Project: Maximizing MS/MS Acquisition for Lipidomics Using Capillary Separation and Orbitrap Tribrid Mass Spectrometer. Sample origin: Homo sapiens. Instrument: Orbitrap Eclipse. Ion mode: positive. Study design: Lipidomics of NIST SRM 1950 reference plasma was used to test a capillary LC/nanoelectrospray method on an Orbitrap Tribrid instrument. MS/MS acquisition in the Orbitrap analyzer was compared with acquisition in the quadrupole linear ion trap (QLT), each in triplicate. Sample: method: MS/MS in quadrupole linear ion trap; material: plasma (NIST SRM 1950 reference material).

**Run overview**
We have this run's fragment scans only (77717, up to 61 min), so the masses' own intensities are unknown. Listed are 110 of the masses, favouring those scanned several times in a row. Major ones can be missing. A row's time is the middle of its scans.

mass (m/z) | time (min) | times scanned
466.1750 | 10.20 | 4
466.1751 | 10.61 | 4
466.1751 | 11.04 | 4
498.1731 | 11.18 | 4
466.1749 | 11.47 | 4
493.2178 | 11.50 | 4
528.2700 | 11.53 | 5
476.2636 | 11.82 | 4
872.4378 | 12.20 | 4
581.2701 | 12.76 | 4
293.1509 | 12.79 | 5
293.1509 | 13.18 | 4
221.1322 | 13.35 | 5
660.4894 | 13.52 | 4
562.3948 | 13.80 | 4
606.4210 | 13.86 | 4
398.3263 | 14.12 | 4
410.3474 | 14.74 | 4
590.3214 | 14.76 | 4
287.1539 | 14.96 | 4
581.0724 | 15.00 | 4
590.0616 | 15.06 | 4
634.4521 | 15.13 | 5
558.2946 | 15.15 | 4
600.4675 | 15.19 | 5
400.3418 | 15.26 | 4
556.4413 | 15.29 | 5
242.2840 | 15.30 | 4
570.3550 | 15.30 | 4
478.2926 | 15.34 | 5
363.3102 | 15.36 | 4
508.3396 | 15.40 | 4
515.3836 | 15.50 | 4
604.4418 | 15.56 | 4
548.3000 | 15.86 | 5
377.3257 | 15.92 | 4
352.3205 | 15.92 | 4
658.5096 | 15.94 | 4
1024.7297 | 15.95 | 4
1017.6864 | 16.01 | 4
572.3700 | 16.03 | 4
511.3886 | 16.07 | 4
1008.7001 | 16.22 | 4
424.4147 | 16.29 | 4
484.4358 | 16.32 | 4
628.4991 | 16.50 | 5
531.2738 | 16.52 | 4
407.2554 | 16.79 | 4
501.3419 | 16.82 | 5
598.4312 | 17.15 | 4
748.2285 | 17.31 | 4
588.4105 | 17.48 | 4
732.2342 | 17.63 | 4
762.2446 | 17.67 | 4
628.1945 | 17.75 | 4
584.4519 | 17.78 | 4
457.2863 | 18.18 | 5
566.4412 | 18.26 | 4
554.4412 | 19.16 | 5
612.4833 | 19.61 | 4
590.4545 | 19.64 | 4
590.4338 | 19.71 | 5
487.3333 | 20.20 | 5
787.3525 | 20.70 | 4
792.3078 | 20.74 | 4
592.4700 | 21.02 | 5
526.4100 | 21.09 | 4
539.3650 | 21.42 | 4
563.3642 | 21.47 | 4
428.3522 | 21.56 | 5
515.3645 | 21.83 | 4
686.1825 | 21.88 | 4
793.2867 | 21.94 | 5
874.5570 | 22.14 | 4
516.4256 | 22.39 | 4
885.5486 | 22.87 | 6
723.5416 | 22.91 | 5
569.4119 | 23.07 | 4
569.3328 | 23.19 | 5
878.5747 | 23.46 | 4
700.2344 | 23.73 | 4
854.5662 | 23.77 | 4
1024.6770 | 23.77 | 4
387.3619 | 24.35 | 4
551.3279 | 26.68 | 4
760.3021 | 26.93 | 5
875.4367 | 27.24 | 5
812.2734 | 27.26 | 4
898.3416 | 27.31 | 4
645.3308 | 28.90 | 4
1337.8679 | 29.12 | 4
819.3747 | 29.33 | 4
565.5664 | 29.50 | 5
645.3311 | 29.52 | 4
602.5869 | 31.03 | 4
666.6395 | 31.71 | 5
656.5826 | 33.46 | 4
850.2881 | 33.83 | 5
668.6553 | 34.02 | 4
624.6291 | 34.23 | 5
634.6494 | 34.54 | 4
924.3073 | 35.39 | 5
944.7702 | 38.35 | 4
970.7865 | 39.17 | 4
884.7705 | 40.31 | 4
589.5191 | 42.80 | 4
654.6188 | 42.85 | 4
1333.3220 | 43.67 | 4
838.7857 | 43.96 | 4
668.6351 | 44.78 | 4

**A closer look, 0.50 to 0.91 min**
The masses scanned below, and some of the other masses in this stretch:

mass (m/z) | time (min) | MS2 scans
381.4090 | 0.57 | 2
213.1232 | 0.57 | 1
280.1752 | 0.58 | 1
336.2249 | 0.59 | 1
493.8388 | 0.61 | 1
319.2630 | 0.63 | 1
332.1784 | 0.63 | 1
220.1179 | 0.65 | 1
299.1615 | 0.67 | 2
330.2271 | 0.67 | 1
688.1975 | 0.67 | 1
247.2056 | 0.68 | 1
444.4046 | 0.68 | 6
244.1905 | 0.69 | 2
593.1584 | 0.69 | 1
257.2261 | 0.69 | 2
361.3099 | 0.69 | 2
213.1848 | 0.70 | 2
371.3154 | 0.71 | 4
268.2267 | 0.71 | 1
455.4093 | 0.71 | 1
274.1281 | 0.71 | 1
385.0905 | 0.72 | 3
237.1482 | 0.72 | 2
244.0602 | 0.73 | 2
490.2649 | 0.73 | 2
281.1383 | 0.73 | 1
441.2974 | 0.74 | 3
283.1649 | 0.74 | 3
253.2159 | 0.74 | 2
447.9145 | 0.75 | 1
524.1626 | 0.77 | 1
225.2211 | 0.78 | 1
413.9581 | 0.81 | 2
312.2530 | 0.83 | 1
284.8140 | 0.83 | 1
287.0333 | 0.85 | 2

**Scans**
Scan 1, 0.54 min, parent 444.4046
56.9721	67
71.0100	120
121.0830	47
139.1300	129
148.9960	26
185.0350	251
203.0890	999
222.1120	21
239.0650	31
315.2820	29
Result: Ion formula probably C26H54NO4+. This scan alone may not settle the call. Some main peaks are unassigned, so the spectrum may be mixed.

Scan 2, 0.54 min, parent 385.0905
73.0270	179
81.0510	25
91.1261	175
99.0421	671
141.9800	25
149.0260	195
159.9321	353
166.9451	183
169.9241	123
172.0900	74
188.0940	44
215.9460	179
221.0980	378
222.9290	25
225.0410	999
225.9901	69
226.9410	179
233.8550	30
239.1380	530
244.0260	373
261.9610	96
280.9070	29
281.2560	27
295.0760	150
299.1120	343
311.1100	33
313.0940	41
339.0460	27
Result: Likely siloxane background ion. This scan alone may not settle the call. (p = 0.93)

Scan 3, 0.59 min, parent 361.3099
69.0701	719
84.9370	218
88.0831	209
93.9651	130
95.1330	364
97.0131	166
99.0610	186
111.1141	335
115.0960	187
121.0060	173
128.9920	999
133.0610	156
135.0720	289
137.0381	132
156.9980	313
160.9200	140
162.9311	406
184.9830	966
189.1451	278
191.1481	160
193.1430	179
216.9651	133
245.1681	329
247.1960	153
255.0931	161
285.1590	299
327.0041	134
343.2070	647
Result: Formula: undetermined. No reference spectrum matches.

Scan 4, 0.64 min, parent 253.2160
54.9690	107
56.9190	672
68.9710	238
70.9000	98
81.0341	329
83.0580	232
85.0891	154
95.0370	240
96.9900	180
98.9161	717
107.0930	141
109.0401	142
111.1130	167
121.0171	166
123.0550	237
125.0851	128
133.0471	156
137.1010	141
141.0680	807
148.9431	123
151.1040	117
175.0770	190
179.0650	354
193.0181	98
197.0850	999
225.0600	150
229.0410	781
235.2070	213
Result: Formula: undetermined. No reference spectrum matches.

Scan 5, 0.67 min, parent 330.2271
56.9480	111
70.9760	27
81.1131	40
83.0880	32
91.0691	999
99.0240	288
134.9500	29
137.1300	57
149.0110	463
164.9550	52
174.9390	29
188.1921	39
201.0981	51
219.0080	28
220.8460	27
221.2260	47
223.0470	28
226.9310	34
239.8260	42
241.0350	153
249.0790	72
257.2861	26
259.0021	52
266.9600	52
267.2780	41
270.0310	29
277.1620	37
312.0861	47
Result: Ion formula probably C17H32NO5+. This scan alone may not settle the call. Some main peaks are unassigned, so the spectrum may be mixed.

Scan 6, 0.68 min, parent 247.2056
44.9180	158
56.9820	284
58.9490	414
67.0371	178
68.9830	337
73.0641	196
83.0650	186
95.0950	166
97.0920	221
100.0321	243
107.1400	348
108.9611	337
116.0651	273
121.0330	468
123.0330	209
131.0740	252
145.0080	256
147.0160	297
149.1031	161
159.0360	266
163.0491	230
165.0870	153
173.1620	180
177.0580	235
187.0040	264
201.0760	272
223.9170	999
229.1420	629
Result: Formula: undetermined. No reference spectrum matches.

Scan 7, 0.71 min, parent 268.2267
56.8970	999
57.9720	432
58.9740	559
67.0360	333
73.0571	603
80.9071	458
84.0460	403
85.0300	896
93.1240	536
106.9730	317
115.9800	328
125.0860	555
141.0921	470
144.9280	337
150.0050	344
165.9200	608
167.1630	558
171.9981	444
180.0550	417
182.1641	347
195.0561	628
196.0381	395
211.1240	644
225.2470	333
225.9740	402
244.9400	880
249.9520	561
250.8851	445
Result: Ion formula probably C16H30NO2+. Some main peaks are unassigned, so the spectrum may be mixed.

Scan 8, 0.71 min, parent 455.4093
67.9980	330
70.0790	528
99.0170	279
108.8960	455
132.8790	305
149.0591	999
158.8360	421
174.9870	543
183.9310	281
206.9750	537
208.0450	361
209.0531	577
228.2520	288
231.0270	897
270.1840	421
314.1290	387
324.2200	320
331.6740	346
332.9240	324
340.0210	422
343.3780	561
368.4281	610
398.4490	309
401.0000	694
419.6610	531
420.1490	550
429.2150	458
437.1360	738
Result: Ion formula probably C28H55O4+. Some main peaks are unassigned, so the spectrum may be mixed.

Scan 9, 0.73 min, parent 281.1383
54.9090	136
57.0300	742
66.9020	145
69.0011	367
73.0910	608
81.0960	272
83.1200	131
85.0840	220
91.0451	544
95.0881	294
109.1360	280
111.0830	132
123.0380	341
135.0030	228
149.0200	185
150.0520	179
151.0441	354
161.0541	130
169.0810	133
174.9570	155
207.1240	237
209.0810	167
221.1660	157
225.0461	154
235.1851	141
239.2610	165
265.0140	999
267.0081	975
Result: Ion formula probably C15H21O5+. Some main peaks are unassigned, so the spectrum may be mixed.

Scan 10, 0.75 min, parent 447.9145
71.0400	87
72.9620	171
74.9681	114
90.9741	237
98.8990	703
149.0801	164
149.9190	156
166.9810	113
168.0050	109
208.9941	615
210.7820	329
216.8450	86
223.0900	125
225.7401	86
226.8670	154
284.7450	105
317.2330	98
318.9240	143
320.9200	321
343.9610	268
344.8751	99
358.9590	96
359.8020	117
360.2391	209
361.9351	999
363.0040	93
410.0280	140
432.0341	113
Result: Likely inorganic or metal-containing ion. (p = 0.65)

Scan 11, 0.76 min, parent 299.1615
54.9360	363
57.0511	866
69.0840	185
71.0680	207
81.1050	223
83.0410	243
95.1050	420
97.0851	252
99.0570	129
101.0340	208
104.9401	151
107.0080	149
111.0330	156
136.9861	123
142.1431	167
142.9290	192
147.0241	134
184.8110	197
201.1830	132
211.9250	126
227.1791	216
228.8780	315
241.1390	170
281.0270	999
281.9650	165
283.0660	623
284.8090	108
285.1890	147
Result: Mass differences fit H3PO4 to 201.1830. Formula: undetermined. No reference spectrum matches.

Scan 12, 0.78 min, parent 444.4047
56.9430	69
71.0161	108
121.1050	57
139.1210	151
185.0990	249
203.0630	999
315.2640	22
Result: Ion formula probably C26H54NO4+. This scan alone may not settle the call. Some main peaks are unassigned, so the spectrum may be mixed.

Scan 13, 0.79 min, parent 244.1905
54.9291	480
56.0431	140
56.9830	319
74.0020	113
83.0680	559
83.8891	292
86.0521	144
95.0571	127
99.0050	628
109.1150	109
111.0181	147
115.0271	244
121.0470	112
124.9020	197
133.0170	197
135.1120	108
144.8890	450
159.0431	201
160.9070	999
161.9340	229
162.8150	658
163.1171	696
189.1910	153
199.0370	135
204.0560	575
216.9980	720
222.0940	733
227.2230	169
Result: Ion formula probably C13H26NO3+. Some main peaks are unassigned, so the spectrum may be mixed.

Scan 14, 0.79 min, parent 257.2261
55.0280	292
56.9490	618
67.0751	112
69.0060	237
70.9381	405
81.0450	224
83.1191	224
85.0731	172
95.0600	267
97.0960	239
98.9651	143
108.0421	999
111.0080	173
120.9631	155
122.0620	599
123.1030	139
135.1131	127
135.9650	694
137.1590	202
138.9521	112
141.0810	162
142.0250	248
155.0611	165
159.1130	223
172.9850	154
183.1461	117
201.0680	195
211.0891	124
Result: Formula: undetermined. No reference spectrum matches.

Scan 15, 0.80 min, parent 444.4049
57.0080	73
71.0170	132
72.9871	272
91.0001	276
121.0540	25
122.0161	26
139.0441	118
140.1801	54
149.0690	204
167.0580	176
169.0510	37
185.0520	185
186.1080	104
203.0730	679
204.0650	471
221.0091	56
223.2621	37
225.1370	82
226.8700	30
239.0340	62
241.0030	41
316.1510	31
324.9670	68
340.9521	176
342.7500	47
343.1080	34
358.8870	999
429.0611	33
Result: Ion formula probably C26H54NO4+. This scan alone may not settle the call. Some main peaks are unassigned, so the spectrum may be mixed.

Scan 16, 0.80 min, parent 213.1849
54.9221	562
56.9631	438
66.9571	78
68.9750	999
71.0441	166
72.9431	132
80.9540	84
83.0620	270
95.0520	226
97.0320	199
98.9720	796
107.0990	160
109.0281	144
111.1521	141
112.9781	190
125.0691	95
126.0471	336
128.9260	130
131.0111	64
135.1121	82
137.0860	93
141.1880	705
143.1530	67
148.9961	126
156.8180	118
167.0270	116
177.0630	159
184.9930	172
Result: Ion formula probably C13H25O2+. Some main peaks are unassigned, so the spectrum may be mixed.

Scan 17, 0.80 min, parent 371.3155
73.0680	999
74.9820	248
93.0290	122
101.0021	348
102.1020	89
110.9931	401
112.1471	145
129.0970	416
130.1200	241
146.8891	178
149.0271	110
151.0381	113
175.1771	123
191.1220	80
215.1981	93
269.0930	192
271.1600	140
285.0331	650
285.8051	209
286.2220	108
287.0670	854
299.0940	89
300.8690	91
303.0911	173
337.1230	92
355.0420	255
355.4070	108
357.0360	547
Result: Ion formula probably C22H43O4+. Some main peaks are unassigned, so the spectrum may be mixed.

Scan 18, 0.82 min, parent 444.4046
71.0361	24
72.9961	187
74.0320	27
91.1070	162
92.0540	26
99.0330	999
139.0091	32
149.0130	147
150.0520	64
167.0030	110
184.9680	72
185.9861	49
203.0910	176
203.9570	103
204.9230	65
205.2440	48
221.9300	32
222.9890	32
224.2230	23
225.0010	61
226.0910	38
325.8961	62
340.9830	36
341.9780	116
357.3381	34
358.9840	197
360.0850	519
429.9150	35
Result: Ion formula probably C26H54NO4+. This scan alone may not settle the call. Some main peaks are unassigned, so the spectrum may be mixed.

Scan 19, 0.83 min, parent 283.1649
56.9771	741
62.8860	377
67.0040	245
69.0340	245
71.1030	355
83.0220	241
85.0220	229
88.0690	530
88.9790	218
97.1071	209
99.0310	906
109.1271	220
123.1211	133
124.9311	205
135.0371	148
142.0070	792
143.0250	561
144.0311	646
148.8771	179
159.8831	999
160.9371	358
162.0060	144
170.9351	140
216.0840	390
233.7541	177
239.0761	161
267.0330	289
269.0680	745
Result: Ion formula probably C14H23N2O4+. This scan alone may not settle the call. Some main peaks are unassigned, so the spectrum may be mixed.

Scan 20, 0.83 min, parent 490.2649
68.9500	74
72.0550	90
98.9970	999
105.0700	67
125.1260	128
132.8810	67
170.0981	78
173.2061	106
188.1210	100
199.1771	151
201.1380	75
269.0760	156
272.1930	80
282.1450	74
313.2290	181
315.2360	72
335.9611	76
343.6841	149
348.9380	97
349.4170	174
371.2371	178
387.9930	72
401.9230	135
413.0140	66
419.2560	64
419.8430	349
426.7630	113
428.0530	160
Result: Formula: undetermined. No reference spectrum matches.

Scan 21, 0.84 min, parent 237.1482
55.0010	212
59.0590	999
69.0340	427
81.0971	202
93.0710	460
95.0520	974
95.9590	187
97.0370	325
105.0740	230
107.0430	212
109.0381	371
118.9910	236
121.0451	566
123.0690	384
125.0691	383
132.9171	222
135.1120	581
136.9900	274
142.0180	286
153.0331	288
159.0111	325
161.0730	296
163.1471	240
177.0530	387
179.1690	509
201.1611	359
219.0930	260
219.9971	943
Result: Mass differences fit C2H2O3 to 163.1471. Formula: undetermined. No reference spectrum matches.

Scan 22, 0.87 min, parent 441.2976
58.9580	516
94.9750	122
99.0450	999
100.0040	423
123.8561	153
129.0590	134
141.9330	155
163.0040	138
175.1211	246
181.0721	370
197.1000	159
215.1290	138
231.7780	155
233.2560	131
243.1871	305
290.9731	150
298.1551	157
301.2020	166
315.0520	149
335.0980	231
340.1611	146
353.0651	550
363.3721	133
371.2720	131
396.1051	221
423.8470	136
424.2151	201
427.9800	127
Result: Ion formula probably C26H42NaO4+. This scan alone may not settle the call. Some main peaks are unassigned, so the spectrum may be mixed.

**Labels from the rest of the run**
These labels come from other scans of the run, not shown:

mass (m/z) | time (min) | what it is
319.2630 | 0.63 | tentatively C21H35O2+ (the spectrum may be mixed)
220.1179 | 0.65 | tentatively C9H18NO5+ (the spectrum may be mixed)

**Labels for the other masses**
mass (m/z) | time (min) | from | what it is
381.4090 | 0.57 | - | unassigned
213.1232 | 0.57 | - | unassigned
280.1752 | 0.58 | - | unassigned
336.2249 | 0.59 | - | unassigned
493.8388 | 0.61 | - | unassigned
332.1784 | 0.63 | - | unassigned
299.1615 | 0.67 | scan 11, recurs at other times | unassigned (perhaps background, or a peak's tail)
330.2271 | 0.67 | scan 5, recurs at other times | tentatively C17H32NO5+ (the spectrum may be mixed) (perhaps background, or a peak's tail)
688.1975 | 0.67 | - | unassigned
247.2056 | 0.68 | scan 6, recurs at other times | unassigned (perhaps background, or a peak's tail)
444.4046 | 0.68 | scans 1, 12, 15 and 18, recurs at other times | tentatively C26H54NO4+ (the spectrum may be mixed) (perhaps background, or a peak's tail)
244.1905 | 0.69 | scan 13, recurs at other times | tentatively C13H26NO3+ (the spectrum may be mixed) (perhaps background, or a peak's tail)
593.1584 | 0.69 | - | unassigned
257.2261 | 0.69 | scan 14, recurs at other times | unassigned (perhaps background, or a peak's tail)
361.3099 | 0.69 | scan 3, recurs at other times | unassigned (perhaps background, or a peak's tail)
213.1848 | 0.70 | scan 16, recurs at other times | tentatively C13H25O2+ (the spectrum may be mixed) (perhaps background, or a peak's tail)
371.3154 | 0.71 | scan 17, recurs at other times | tentatively C22H43O4+ (the spectrum may be mixed) (perhaps background, or a peak's tail)
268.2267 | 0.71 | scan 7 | tentatively C16H30NO2+ (the spectrum may be mixed)
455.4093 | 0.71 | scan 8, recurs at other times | tentatively C28H55O4+ (the spectrum may be mixed) (perhaps background, or a peak's tail)
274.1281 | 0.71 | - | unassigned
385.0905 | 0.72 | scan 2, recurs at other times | probably a siloxane background ion (perhaps background, or a peak's tail)
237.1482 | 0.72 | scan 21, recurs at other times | unassigned (perhaps background, or a peak's tail)
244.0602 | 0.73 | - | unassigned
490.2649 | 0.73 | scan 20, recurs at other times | unassigned (perhaps background, or a peak's tail)
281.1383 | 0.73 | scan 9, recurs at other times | tentatively C15H21O5+ (the spectrum may be mixed) (perhaps background, or a peak's tail)
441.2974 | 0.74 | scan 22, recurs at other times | tentatively C26H42NaO4+ (the spectrum may be mixed) (perhaps background, or a peak's tail)
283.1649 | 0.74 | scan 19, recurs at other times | tentatively C14H23N2O4+ (the spectrum may be mixed) (perhaps background, or a peak's tail)
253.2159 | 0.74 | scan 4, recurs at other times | unassigned (perhaps background, or a peak's tail)
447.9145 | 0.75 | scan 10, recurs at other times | probably an inorganic or metal-containing ion (perhaps background, or a peak's tail)
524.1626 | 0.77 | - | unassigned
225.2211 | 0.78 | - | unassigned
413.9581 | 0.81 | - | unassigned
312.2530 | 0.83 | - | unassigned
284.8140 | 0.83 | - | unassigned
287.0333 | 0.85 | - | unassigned